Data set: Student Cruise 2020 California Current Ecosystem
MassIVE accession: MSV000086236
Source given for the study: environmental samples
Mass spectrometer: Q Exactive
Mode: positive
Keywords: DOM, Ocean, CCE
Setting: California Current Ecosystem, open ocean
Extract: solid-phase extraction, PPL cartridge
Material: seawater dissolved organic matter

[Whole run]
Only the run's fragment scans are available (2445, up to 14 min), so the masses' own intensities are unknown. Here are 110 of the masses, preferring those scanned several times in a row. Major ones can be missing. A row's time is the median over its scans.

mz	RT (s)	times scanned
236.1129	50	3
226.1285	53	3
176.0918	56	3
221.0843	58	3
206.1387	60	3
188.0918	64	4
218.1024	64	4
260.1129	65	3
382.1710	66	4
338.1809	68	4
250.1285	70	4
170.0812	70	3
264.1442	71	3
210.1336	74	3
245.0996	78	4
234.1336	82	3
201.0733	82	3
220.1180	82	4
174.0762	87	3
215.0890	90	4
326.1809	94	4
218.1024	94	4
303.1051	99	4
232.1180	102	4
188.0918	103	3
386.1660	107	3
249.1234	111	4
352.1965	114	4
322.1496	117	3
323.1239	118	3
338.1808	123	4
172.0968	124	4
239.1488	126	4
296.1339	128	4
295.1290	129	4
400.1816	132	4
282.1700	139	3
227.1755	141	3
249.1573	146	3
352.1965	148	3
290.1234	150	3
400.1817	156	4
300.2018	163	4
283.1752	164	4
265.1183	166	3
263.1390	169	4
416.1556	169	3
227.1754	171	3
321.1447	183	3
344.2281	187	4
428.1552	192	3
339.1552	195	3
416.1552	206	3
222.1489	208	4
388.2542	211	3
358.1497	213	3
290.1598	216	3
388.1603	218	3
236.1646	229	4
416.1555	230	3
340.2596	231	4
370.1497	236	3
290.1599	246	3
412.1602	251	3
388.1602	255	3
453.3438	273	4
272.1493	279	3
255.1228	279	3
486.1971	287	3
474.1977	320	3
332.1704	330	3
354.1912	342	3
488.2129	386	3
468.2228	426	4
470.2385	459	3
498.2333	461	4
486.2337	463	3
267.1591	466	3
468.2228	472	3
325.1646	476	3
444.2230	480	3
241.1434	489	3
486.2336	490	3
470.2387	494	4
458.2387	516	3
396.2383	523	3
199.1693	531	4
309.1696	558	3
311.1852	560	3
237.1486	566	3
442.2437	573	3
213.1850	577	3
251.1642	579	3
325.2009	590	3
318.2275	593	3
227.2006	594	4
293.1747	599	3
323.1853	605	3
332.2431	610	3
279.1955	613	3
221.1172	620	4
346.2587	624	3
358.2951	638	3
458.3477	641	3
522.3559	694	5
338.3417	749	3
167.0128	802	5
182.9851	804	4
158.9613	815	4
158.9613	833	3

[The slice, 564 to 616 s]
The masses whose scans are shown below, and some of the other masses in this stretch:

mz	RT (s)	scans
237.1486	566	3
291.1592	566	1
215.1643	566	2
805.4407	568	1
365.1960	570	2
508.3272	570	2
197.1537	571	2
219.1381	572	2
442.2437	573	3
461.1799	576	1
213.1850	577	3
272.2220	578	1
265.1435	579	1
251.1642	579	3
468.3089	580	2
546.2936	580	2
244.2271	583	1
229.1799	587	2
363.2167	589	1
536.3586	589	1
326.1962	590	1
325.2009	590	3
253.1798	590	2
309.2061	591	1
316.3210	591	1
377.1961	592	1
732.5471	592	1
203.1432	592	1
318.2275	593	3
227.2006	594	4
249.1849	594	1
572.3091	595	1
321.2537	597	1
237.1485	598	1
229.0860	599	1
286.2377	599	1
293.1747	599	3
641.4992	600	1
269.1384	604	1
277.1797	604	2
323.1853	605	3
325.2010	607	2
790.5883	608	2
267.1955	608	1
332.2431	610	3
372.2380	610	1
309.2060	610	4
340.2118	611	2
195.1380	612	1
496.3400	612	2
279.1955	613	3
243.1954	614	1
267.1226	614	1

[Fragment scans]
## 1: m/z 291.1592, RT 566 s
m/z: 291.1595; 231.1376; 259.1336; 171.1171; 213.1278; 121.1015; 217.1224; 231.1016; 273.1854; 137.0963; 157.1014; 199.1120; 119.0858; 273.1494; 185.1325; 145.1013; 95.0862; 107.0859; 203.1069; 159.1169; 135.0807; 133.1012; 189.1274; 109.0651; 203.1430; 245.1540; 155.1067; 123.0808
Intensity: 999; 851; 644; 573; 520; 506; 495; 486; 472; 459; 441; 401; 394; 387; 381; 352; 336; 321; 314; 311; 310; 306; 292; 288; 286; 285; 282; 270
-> Ion formula C17H23O4+; adduct and structure open. Confidence 1.00.
Assigned peaks: 95.0862 = C7H11+; 107.0859 = C8H11+; 109.0651 = C7H9O+; 119.0858 = C9H11+; 121.1015 = C9H13+; 123.0808 = C8H11O+; 133.1012 = C10H13+; 135.0807 = C9H11O+; 137.0963 = C9H13O+; 145.1013 = C11H13+; 155.1067 = C9H15O2+; 157.1014 = C12H13+; 159.1169 = C12H15+; 171.1171 = C13H15+; 185.1325 = C14H17+; 189.1274 = C13H17O+; 199.1120 = C14H15O+ (loss of C3H8O3); 203.1069 = C13H15O2+ (loss of C4H8O2); 203.1430 = C14H19O+ (loss of C3H4O3); 213.1278 = C15H17O+ (loss of C2H6O3); 217.1224 = C14H17O2+ (loss of C3H6O2); 231.1016 = C14H15O3+ (loss of C3H8O); 245.1540 = C16H21O2+ (loss of CH2O2); 259.1336 = C16H19O3+ (loss of CH4O); 273.1494 = C17H21O3+ (loss of H2O); 291.1595 = precursor

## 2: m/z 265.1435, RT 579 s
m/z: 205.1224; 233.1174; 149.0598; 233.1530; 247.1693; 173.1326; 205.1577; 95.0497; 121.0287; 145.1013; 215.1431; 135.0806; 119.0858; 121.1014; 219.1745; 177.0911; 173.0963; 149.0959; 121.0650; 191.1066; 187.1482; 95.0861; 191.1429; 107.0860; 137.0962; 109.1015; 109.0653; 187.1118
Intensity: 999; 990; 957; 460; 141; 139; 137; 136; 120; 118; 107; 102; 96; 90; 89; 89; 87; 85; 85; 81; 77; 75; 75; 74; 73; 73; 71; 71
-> Ion formula C15H21O4+; adduct and structure open. This scan alone may not settle the call. Confidence 0.96.
Assigned peaks: 95.0497 = C6H7O+; 95.0861 = C7H11+; 107.0860 = C8H11+; 109.0653 = C7H9O+; 109.1015 = C8H13+; 119.0858 = C9H11+; 121.0287 = C7H5O2+; 121.0650 = C8H9O+; 121.1014 = C9H13+; 135.0806 = C9H11O+; 137.0962 = C9H13O+; 145.1013 = C11H13+; 149.0598 = C9H9O2+; 149.0959 = C10H13O+; 173.0963 = C12H13O+ (loss of C3H8O3); 173.1326 = C13H17+ (loss of C2H4O4); 177.0911 = C11H13O2+ (loss of C4H8O2); 187.1118 = C13H15O+ (loss of C2H6O3); 187.1482 = C14H19+ (loss of CH2O4); 191.1066 = C12H15O2+ (loss of C3H6O2); 191.1429 = C13H19O+ (loss of C2H2O3); 205.1224 = C13H17O2+ (loss of C2H4O2); 233.1174 = C14H17O3+ (loss of CH4O)

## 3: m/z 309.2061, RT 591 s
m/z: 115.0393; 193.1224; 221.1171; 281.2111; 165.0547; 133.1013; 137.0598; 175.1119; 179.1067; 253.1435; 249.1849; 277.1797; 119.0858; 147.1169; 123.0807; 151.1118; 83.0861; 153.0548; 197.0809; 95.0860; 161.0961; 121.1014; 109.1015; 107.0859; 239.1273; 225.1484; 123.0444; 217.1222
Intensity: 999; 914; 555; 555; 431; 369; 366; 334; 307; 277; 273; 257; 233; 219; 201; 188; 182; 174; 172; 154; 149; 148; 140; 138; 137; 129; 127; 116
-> Ion formula C18H29O4+; adduct and structure open. Confidence 1.00.
Assigned peaks: 83.0861 = C6H11+; 95.0860 = C7H11+; 107.0859 = C8H11+; 109.1015 = C8H13+; 115.0393 = C5H7O3+; 119.0858 = C9H11+; 121.1014 = C9H13+; 123.0444 = C7H7O2+; 123.0807 = C8H11O+; 133.1013 = C10H13+; 137.0598 = C8H9O2+; 147.1169 = C11H15+; 151.1118 = C10H15O+; 153.0548 = C8H9O3+; 161.0961 = C11H13O+; 165.0547 = C9H9O3+; 175.1119 = C12H15O+; 179.1067 = C11H15O2+; 193.1224 = C12H17O2+; 197.0809 = C10H13O4+; 221.1171 = C13H17O3+ (loss of C5H12O); 225.1484 = C13H21O3+ (loss of C5H8O); 249.1849 = C16H25O2+ (loss of C2H4O2); 253.1435 = C14H21O4+ (loss of C4H8); 281.2111 = C17H29O3+ (loss of CO)

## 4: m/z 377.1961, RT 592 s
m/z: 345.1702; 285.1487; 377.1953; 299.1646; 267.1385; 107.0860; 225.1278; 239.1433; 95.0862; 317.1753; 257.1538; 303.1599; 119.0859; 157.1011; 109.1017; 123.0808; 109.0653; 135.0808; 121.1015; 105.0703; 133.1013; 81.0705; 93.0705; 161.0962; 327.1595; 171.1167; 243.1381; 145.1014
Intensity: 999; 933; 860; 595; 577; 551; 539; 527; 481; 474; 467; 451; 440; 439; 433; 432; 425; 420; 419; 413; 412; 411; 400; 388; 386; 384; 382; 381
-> Ion C21H29O6+, likely [M+H]+ of C21H28O6; structure open. Confidence 0.87.
Assigned peaks: 81.0705 = C6H9+; 93.0705 = C7H9+; 95.0862 = C7H11+; 105.0703 = C8H9+; 107.0860 = C8H11+; 109.0653 = C7H9O+; 109.1017 = C8H13+; 119.0859 = C9H11+; 121.1015 = C9H13+; 123.0808 = C8H11O+; 133.1013 = C10H13+; 135.0808 = C9H11O+; 145.1014 = C11H13+; 157.1011 = C12H13+; 161.0962 = C11H13O+; 171.1167 = C13H15+; 225.1278 = C16H17O+; 239.1433 = C17H19O+; 243.1381 = C16H19O2+; 257.1538 = C17H21O2+; 267.1385 = C18H19O2+; 285.1487 = C18H21O3+ (loss of C3H8O3); 299.1646 = C19H23O3+ (loss of C2H6O3); 303.1599 = C18H23O4+ (loss of C3H6O2); 317.1753 = C19H25O4+ (loss of C2H4O2); 327.1595 = C20H23O4+; 345.1702 = C20H25O5+ (loss of CH4O); 377.1953 = precursor

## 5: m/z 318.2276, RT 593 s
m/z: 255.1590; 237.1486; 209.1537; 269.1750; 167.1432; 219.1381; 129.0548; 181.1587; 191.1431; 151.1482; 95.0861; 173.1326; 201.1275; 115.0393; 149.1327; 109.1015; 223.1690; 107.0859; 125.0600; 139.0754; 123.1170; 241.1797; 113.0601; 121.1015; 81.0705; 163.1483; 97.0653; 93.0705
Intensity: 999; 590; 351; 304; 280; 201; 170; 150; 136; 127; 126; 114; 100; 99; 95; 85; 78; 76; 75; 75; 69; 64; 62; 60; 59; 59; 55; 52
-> Ion C16H32NO5+, likely [M+NH4]+ of C16H28O5; structure open. Confidence 0.98.
Assigned peaks: 81.0705 = C6H9+; 93.0705 = C7H9+; 95.0861 = C7H11+; 97.0653 = C6H9O+; 107.0859 = C8H11+; 109.1015 = C8H13+; 113.0601 = C6H9O2+; 115.0393 = C5H7O3+; 121.1015 = C9H13+; 123.1170 = C9H15+; 125.0600 = C7H9O2+; 129.0548 = C6H9O3+; 139.0754 = C8H11O2+; 149.1327 = C11H17+; 151.1482 = C11H19+; 163.1483 = C12H19+; 167.1432 = C11H19O+; 173.1326 = C13H17+; 181.1587 = C12H21O+; 191.1431 = C13H19O+; 201.1275 = C14H17O+; 209.1537 = C13H21O2+; 219.1381 = C14H19O2+; 223.1690 = C14H23O2+; 237.1486 = C14H21O3+; 241.1797 = C14H25O3+ (loss of C2H7NO2); 255.1590 = C14H23O4+; 269.1750 = C15H25O4+

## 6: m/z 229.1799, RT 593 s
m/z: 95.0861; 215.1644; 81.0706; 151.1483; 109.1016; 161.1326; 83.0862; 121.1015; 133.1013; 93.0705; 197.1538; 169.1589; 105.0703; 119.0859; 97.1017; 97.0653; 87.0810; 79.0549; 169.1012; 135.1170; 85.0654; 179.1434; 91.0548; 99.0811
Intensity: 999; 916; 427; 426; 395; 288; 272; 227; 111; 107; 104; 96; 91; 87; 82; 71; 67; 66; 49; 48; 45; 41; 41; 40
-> Ion C13H25O3+, likely [M+H]+ of C13H24O3; structure open. Confidence 0.99.
Assigned peaks: 79.0549 = C6H7+; 81.0706 = C6H9+; 83.0862 = C6H11+; 85.0654 = C5H9O+; 87.0810 = C5H11O+; 91.0548 = C7H7+; 93.0705 = C7H9+; 95.0861 = C7H11+; 97.0653 = C6H9O+; 97.1017 = C7H13+; 99.0811 = C6H11O+; 105.0703 = C8H9+; 109.1016 = C8H13+; 119.0859 = C9H11+; 121.1015 = C9H13+; 133.1013 = C10H13+; 135.1170 = C10H15+; 151.1483 = C11H19+ (loss of C2H6O3); 161.1326 = C12H17+; 169.1589 = C11H21O+ (loss of C2H4O2); 179.1434 = C12H19O+; 197.1538 = C12H21O2+ (loss of CH4O); 215.1644 = C12H23O3+ (loss of CH2)

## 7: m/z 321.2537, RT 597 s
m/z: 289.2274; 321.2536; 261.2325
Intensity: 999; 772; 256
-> Ion C19H33N2O2+, likely [M+H]+ of C19H32N2O2; structure open.

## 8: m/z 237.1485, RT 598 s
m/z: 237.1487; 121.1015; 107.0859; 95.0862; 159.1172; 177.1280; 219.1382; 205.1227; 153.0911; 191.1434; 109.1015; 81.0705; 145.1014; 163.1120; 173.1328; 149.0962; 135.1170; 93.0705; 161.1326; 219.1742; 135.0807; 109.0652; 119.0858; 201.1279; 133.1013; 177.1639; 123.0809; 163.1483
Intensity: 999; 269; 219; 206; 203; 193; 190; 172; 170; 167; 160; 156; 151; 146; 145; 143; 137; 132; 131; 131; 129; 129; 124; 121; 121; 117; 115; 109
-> Ion formula C14H21O3+; adduct and structure open. Confidence 1.00.
Assigned peaks: 81.0705 = C6H9+; 93.0705 = C7H9+; 95.0862 = C7H11+; 107.0859 = C8H11+; 109.0652 = C7H9O+; 109.1015 = C8H13+; 119.0858 = C9H11+; 121.1015 = C9H13+; 123.0809 = C8H11O+; 133.1013 = C10H13+; 135.0807 = C9H11O+; 135.1170 = C10H15+; 145.1014 = C11H13+ (loss of C3H8O3); 149.0962 = C10H13O+ (loss of C4H8O2); 153.0911 = C9H13O2+ (loss of C5H8O); 159.1172 = C12H15+ (loss of C2H6O3); 161.1326 = C12H17+ (loss of C2H4O3); 163.1120 = C11H15O+ (loss of C3H6O2); 163.1483 = C12H19+ (loss of C2H2O3); 173.1328 = C13H17+ (loss of CH2O2 + H2O); 177.1280 = C12H17O+ (loss of C2H4O2); 191.1434 = C13H19O+ (loss of CH2O2); 201.1279 = C14H17O+ (loss of 2 H2O); 205.1227 = C13H17O2+ (loss of CH4O); 219.1382 = C14H19O2+ (loss of H2O); 237.1487 = precursor

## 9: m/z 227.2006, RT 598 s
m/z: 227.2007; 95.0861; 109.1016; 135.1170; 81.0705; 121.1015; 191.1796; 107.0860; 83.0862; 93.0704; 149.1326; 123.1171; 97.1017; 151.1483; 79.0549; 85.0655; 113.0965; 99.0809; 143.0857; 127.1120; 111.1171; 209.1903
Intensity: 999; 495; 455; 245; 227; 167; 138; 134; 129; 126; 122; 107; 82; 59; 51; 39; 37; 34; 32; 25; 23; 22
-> Ion C14H27O2+, likely [M+H]+ of C14H26O2; structure open. Confidence 0.90.
Assigned peaks: 79.0549 = C6H7+; 81.0705 = C6H9+; 83.0862 = C6H11+; 85.0655 = C5H9O+; 93.0704 = C7H9+; 95.0861 = C7H11+; 97.1017 = C7H13+; 99.0809 = C6H11O+; 107.0860 = C8H11+; 109.1016 = C8H13+; 111.1171 = C8H15+; 113.0965 = C7H13O+; 121.1015 = C9H13+; 123.1171 = C9H15+; 127.1120 = C8H15O+; 149.1326 = C11H17+; 151.1483 = C11H19+ (loss of C3H8O2); 191.1796 = C14H23+ (loss of 2 H2O); 209.1903 = C14H25O+ (loss of H2O); 227.2007 = precursor
Ranked candidates for C14H26O2 [M+H]+: 14-hydroxytetradec-9-en-2-one, CC(=O)CCCCCCC=CCCCCO: 14%; other: 86%

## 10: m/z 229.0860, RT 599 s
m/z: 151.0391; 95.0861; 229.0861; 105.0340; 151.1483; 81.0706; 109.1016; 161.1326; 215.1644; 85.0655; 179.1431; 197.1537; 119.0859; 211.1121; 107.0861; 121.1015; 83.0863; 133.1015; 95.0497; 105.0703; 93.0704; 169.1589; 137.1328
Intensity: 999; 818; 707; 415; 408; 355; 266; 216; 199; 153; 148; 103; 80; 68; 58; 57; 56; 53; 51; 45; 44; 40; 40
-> Ion C14H13O3+, likely [M+H]+ of C14H12O3; structure open.

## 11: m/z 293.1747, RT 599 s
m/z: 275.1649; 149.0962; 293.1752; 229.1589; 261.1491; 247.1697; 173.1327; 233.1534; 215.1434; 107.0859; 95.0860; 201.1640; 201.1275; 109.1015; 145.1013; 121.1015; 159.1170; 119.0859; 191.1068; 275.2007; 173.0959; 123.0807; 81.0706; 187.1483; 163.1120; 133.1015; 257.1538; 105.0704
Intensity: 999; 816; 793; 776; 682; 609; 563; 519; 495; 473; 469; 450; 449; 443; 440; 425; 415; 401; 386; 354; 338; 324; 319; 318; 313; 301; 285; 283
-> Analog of parthenolide (C=C1C(=O)OC2C1CCC(C)=CCCC1(C)OC21); mass difference +44.0262, +C2H4O. Formula C17H24O4, [M+H]+. The formula is firmer than the structure.
Assigned peaks: 81.0706 = C6H9+; 95.0860 = C7H11+; 105.0704 = C8H9+; 107.0859 = C8H11+; 109.1015 = C8H13+; 119.0859 = C9H11+; 121.1015 = C9H13+; 123.0807 = C8H11O+; 133.1015 = C10H13+; 145.1013 = C11H13+; 149.0962 = C10H13O+; 159.1170 = C12H15+; 163.1120 = C11H15O+; 173.0959 = C12H13O+; 187.1483 = C14H19+; 191.1068 = C12H15O2+; 201.1275 = C14H17O+ (loss of C3H8O3); 215.1434 = C15H19O+ (loss of C2H6O3); 229.1589 = C16H21O+ (loss of CH2O2 + H2O); 233.1534 = C15H21O2+ (loss of C2H4O2); 247.1697 = C16H23O2+ (loss of CH2O2); 257.1538 = C17H21O2+ (loss of 2 H2O); 275.1649 = C17H23O3+ (loss of H2O); 293.1752 = precursor

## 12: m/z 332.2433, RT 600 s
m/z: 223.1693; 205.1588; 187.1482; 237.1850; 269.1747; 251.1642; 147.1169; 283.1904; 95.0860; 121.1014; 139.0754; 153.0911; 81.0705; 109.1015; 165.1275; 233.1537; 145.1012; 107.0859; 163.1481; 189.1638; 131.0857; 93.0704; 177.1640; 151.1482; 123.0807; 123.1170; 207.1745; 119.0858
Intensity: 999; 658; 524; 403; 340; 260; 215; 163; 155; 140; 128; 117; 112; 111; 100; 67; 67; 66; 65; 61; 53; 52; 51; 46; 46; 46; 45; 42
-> Ion C17H34NO5+, likely [M+NH4]+ of C17H30O5; structure open. Confidence 0.99.
Assigned peaks: 81.0705 = C6H9+; 93.0704 = C7H9+; 95.0860 = C7H11+; 107.0859 = C8H11+; 109.1015 = C8H13+; 119.0858 = C9H11+; 121.1014 = C9H13+; 123.0807 = C8H11O+; 123.1170 = C9H15+; 131.0857 = C10H11+; 139.0754 = C8H11O2+; 145.1012 = C11H13+; 147.1169 = C11H15+; 151.1482 = C11H19+; 153.0911 = C9H13O2+; 163.1481 = C12H19+; 165.1275 = C11H17O+; 177.1640 = C13H21+; 187.1482 = C14H19+; 189.1638 = C14H21+; 205.1588 = C14H21O+; 207.1745 = C14H23O+; 223.1693 = C14H23O2+; 233.1537 = C15H21O2+; 237.1850 = C15H25O2+; 251.1642 = C15H23O3+; 269.1747 = C15H25O4+; 283.1904 = C16H27O4+

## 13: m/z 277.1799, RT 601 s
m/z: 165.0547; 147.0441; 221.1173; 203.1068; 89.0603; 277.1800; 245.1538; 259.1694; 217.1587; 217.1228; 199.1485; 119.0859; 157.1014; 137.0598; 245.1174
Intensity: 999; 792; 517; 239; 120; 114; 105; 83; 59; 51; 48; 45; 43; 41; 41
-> Ion formula C17H25O3+; adduct and structure open. Confidence 1.00.
Assigned peaks: 119.0859 = C9H11+; 137.0598 = C8H9O2+; 147.0441 = C9H7O2+; 157.1014 = C12H13+; 165.0547 = C9H9O3+; 199.1485 = C15H19+ (loss of C2H6O3); 203.1068 = C13H15O2+ (loss of C4H10O); 217.1228 = C14H17O2+ (loss of C3H8O); 217.1587 = C15H21O+ (loss of C2H4O2); 221.1173 = C13H17O3+ (loss of C4H8); 245.1538 = C16H21O2+ (loss of CH4O); 259.1694 = C17H23O2+ (loss of H2O); 277.1800 = precursor

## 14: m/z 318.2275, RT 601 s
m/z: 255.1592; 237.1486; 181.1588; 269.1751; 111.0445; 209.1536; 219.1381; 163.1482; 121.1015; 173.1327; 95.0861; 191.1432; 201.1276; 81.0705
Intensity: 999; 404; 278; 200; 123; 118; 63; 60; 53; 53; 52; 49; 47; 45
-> Ion C16H32NO5+, likely [M+NH4]+ of C16H28O5; structure open. Confidence 0.98.
Assigned peaks: 81.0705 = C6H9+; 95.0861 = C7H11+; 111.0445 = C6H7O2+; 121.1015 = C9H13+; 163.1482 = C12H19+; 173.1327 = C13H17+; 181.1588 = C12H21O+; 191.1432 = C13H19O+; 201.1276 = C14H17O+; 209.1536 = C13H21O2+; 219.1381 = C14H19O2+; 237.1486 = C14H21O3+; 255.1592 = C14H23O4+; 269.1751 = C15H25O4+

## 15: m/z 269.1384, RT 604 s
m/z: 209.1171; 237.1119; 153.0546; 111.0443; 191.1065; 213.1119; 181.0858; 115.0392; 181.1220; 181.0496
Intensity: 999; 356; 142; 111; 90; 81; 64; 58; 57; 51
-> Ion C14H21O5+, likely [M+H]+ of C14H20O5; structure open. Confidence 0.99.
Assigned peaks: 111.0443 = C6H7O2+; 115.0392 = C5H7O3+; 153.0546 = C8H9O3+; 181.0496 = C9H9O4+ (loss of C5H12O); 181.0858 = C10H13O3+ (loss of C4H8O2); 181.1220 = C11H17O2+ (loss of C3H4O3); 191.1065 = C12H15O2+ (loss of C2H6O3); 209.1171 = C12H17O3+ (loss of C2H4O2); 213.1119 = C11H17O4+ (loss of C3H4O); 237.1119 = C13H17O4+ (loss of CH4O)
Ranked candidates for C14H20O5 [M+H]+: methyl 5-(4,4-dimethyl-2,6-dioxocyclohexyl)-5-oxopentanoate, COC(=O)CCCC(=O)C1C(=O)CC(C)(C)CC1=O: 18%; COC(=O)CC1CCOC(=O)C12CC(C)(C)CC2=O: 12%; COC(=O)CCC(O)=C1C(=O)CC(C)(C)C(C)C1=O (in silico): 4%; other: 66%

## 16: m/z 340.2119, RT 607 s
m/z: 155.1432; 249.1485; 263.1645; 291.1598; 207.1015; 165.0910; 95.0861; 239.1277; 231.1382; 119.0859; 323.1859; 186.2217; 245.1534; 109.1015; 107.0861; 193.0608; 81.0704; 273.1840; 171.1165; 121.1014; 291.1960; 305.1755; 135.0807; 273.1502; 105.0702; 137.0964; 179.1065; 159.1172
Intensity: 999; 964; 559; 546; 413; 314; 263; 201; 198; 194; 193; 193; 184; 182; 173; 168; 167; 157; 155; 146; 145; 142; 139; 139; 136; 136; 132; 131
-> Ion C18H30NO5+, likely [M+NH4]+ of C18H26O5; structure open. Confidence 0.94.
Assigned peaks: 81.0704 = C6H9+; 95.0861 = C7H11+; 105.0702 = C8H9+; 107.0861 = C8H11+; 109.1015 = C8H13+; 119.0859 = C9H11+; 121.1014 = C9H13+; 135.0807 = C9H11O+; 137.0964 = C9H13O+; 155.1432 = C10H19O+; 159.1172 = C12H15+; 165.0910 = C10H13O2+; 171.1165 = C13H15+; 179.1065 = C11H15O2+; 207.1015 = C12H15O3+; 231.1382 = C15H19O2+; 239.1277 = C13H19O4+; 249.1485 = C15H21O3+ (loss of C3H9NO2); 263.1645 = C16H23O3+ (loss of C2H7NO2); 273.1502 = C17H21O3+; 291.1598 = C17H23O4+; 305.1755 = C18H25O4+ (loss of H2O + NH3); 323.1859 = C18H27O5+ (loss of NH3)

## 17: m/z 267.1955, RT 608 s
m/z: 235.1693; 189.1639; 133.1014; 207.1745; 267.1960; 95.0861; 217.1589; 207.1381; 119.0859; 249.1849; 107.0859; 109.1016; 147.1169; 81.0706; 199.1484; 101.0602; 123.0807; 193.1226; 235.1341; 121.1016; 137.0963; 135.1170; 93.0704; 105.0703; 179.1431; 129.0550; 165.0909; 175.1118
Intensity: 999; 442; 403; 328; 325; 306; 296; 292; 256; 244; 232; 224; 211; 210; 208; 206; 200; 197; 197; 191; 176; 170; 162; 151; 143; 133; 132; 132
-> Ion formula C16H27O3+; adduct and structure open. Confidence 1.00.
Assigned peaks: 81.0706 = C6H9+; 93.0704 = C7H9+; 95.0861 = C7H11+; 101.0602 = C5H9O2+; 105.0703 = C8H9+; 107.0859 = C8H11+; 109.1016 = C8H13+; 119.0859 = C9H11+; 121.1016 = C9H13+; 123.0807 = C8H11O+; 129.0550 = C6H9O3+; 133.1014 = C10H13+; 135.1170 = C10H15+; 137.0963 = C9H13O+; 147.1169 = C11H15+; 165.0909 = C10H13O2+; 179.1431 = C12H19O+ (loss of C4H8O2); 189.1639 = C14H21+ (loss of C2H6O3); 193.1226 = C12H17O2+ (loss of C4H10O); 199.1484 = C15H19+; 207.1381 = C13H19O2+ (loss of C3H8O); 207.1745 = C14H23O+ (loss of C2H4O2); 217.1589 = C15H21O+; 235.1693 = C15H23O2+ (loss of CH4O); 249.1849 = C16H25O2+ (loss of H2O); 267.1960 = precursor

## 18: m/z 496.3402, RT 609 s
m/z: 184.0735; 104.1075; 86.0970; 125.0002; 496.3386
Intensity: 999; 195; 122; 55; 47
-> Level 3: LPC 16:0 | C24H50NO7P | [M+H]+. The spectrum gives chain length, not branching or attachment site.
Assigned peaks: 86.0970 = C5H12N+; 104.1075 = C5H14NO+; 125.0002 = C2H6O4P+; 184.0735 = C5H15NO4P+; 496.3386 = precursor

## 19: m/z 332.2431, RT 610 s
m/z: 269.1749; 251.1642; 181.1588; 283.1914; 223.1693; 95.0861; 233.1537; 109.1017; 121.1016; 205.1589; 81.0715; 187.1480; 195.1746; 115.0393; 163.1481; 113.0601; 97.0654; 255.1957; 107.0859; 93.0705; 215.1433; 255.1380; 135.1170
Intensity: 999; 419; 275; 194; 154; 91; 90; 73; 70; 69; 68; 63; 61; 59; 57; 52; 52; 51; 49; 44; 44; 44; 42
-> Ion C17H34NO5+, likely [M+NH4]+ of C17H30O5; structure open. Confidence 0.97.
Assigned peaks: 93.0705 = C7H9+; 95.0861 = C7H11+; 97.0654 = C6H9O+; 107.0859 = C8H11+; 109.1017 = C8H13+; 113.0601 = C6H9O2+; 115.0393 = C5H7O3+; 121.1016 = C9H13+; 135.1170 = C10H15+; 163.1481 = C12H19+; 181.1588 = C12H21O+; 187.1480 = C14H19+; 195.1746 = C13H23O+; 205.1589 = C14H21O+; 215.1433 = C15H19O+; 223.1693 = C14H23O2+; 233.1537 = C15H21O2+; 251.1642 = C15H23O3+; 255.1957 = C15H27O3+ (loss of C2H7NO2); 269.1749 = C15H25O4+; 283.1914 = C16H27O4+

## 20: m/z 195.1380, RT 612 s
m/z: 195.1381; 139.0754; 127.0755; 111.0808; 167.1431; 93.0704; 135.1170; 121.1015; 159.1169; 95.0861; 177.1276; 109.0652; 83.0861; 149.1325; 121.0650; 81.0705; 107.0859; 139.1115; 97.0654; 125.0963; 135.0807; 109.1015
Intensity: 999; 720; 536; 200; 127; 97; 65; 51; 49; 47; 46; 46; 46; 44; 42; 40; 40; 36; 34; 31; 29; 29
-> Ion formula C12H19O2+; adduct and structure open. Confidence 1.00.
Assigned peaks: 81.0705 = C6H9+; 83.0861 = C6H11+; 93.0704 = C7H9+; 95.0861 = C7H11+; 97.0654 = C6H9O+ (loss of C6H10O); 107.0859 = C8H11+ (loss of C4H8O2); 109.0652 = C7H9O+ (loss of C5H10O); 109.1015 = C8H13+ (loss of C4H6O2); 111.0808 = C7H11O+ (loss of C5H8O); 121.0650 = C8H9O+ (loss of C4H10O); 121.1015 = C9H13+ (loss of C3H6O2); 125.0963 = C8H13O+ (loss of C4H6O); 127.0755 = C7H11O2+ (loss of C5H8); 135.0807 = C9H11O+ (loss of C3H8O); 135.1170 = C10H15+ (loss of C2H4O2); 139.0754 = C8H11O2+ (loss of C4H8); 139.1115 = C9H15O+ (loss of C3H4O); 149.1325 = C11H17+ (loss of CH2O2); 159.1169 = C12H15+ (loss of 2 H2O); 167.1431 = C11H19O+ (loss of CO); 177.1276 = C12H17O+ (loss of H2O); 195.1381 = precursor

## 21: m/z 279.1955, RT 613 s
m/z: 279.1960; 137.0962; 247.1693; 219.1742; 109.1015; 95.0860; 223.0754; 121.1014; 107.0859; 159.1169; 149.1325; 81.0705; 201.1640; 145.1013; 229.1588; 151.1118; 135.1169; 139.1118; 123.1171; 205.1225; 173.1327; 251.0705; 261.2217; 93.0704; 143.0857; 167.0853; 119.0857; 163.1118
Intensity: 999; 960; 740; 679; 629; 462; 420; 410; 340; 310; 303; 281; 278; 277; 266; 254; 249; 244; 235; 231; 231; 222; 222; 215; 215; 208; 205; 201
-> Ion formula C17H27O3+; adduct and structure open. Confidence 1.00.
Assigned peaks: 81.0705 = C6H9+; 93.0704 = C7H9+; 95.0860 = C7H11+; 107.0859 = C8H11+; 109.1015 = C8H13+; 119.0857 = C9H11+; 121.1014 = C9H13+; 123.1171 = C9H15+; 135.1169 = C10H15+; 137.0962 = C9H13O+; 139.1118 = C9H15O+; 143.0857 = C11H11+; 145.1013 = C11H13+; 149.1325 = C11H17+; 151.1118 = C10H15O+; 159.1169 = C12H15+; 163.1118 = C11H15O+; 173.1327 = C13H17+; 201.1640 = C15H21+ (loss of C2H6O3); 205.1225 = C13H17O2+ (loss of C4H10O); 219.1742 = C15H23O+ (loss of C2H4O2); 229.1588 = C16H21O+; 247.1693 = C16H23O2+ (loss of CH4O); 279.1960 = precursor

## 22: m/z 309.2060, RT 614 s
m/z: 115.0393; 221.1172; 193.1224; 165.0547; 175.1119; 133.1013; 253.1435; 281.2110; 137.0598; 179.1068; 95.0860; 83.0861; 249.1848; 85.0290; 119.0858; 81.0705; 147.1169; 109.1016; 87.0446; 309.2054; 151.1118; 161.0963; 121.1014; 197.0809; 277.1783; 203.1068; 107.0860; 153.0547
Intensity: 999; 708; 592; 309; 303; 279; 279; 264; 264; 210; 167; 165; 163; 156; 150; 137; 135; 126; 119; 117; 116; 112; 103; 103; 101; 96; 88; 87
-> Ion formula C18H29O4+; adduct and structure open. Confidence 1.00.
Assigned peaks: 81.0705 = C6H9+; 83.0861 = C6H11+; 85.0290 = C4H5O2+; 87.0446 = C4H7O2+; 95.0860 = C7H11+; 107.0860 = C8H11+; 109.1016 = C8H13+; 115.0393 = C5H7O3+; 119.0858 = C9H11+; 121.1014 = C9H13+; 133.1013 = C10H13+; 137.0598 = C8H9O2+; 147.1169 = C11H15+; 151.1118 = C10H15O+; 153.0547 = C8H9O3+; 161.0963 = C11H13O+; 165.0547 = C9H9O3+; 175.1119 = C12H15O+; 179.1068 = C11H15O2+; 193.1224 = C12H17O2+; 197.0809 = C10H13O4+; 221.1172 = C13H17O3+ (loss of C5H12O); 249.1848 = C16H25O2+ (loss of C2H4O2); 253.1435 = C14H21O4+ (loss of C4H8); 309.2054 = precursor

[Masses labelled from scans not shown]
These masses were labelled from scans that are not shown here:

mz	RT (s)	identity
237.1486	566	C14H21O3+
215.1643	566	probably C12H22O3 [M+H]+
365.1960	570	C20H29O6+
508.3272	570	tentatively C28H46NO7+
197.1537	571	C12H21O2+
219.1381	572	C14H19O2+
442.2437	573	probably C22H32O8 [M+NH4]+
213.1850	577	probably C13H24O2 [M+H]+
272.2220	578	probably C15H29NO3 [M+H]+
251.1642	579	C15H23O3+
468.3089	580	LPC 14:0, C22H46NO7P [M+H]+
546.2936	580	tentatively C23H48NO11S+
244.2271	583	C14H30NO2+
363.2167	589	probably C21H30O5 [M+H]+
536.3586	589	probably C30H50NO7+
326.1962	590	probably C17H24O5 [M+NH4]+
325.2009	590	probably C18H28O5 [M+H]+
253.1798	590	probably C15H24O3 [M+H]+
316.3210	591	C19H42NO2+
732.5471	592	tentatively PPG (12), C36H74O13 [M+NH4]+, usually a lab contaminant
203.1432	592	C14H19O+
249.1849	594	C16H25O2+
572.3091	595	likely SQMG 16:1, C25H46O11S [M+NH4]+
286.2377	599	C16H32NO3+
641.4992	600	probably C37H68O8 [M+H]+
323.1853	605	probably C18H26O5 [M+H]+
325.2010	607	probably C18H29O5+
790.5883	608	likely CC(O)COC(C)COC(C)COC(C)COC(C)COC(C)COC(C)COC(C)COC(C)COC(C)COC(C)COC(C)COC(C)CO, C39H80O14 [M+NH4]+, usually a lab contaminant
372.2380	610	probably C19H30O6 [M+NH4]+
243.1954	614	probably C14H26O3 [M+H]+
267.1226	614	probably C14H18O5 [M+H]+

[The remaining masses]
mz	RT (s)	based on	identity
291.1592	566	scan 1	C17H23O4+
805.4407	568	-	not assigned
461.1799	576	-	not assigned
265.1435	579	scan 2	probably C15H21O4+
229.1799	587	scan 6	probably C13H24O3 [M+H]+
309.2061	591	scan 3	C18H29O4+
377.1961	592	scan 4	probably C21H28O6 [M+H]+
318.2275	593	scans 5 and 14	probably C16H28O5 [M+NH4]+
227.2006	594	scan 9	probably C14H26O2 [M+H]+
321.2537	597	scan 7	probably C19H32N2O2 [M+H]+
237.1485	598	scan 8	C14H21O3+
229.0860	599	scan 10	probably C14H12O3 [M+H]+
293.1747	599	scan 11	probably C17H24O4 [M+H]+
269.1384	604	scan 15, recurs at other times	probably C14H20O5 [M+H]+ (perhaps background, or a peak's tail)
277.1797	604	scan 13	C17H25O3+
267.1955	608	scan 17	C16H27O3+
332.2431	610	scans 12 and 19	probably C17H30O5 [M+NH4]+
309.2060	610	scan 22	C18H29O4+
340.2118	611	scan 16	probably C18H26O5 [M+NH4]+
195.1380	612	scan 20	C12H19O2+
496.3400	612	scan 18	LPC 16:0, C24H50NO7P [M+H]+
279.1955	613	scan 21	C17H27O3+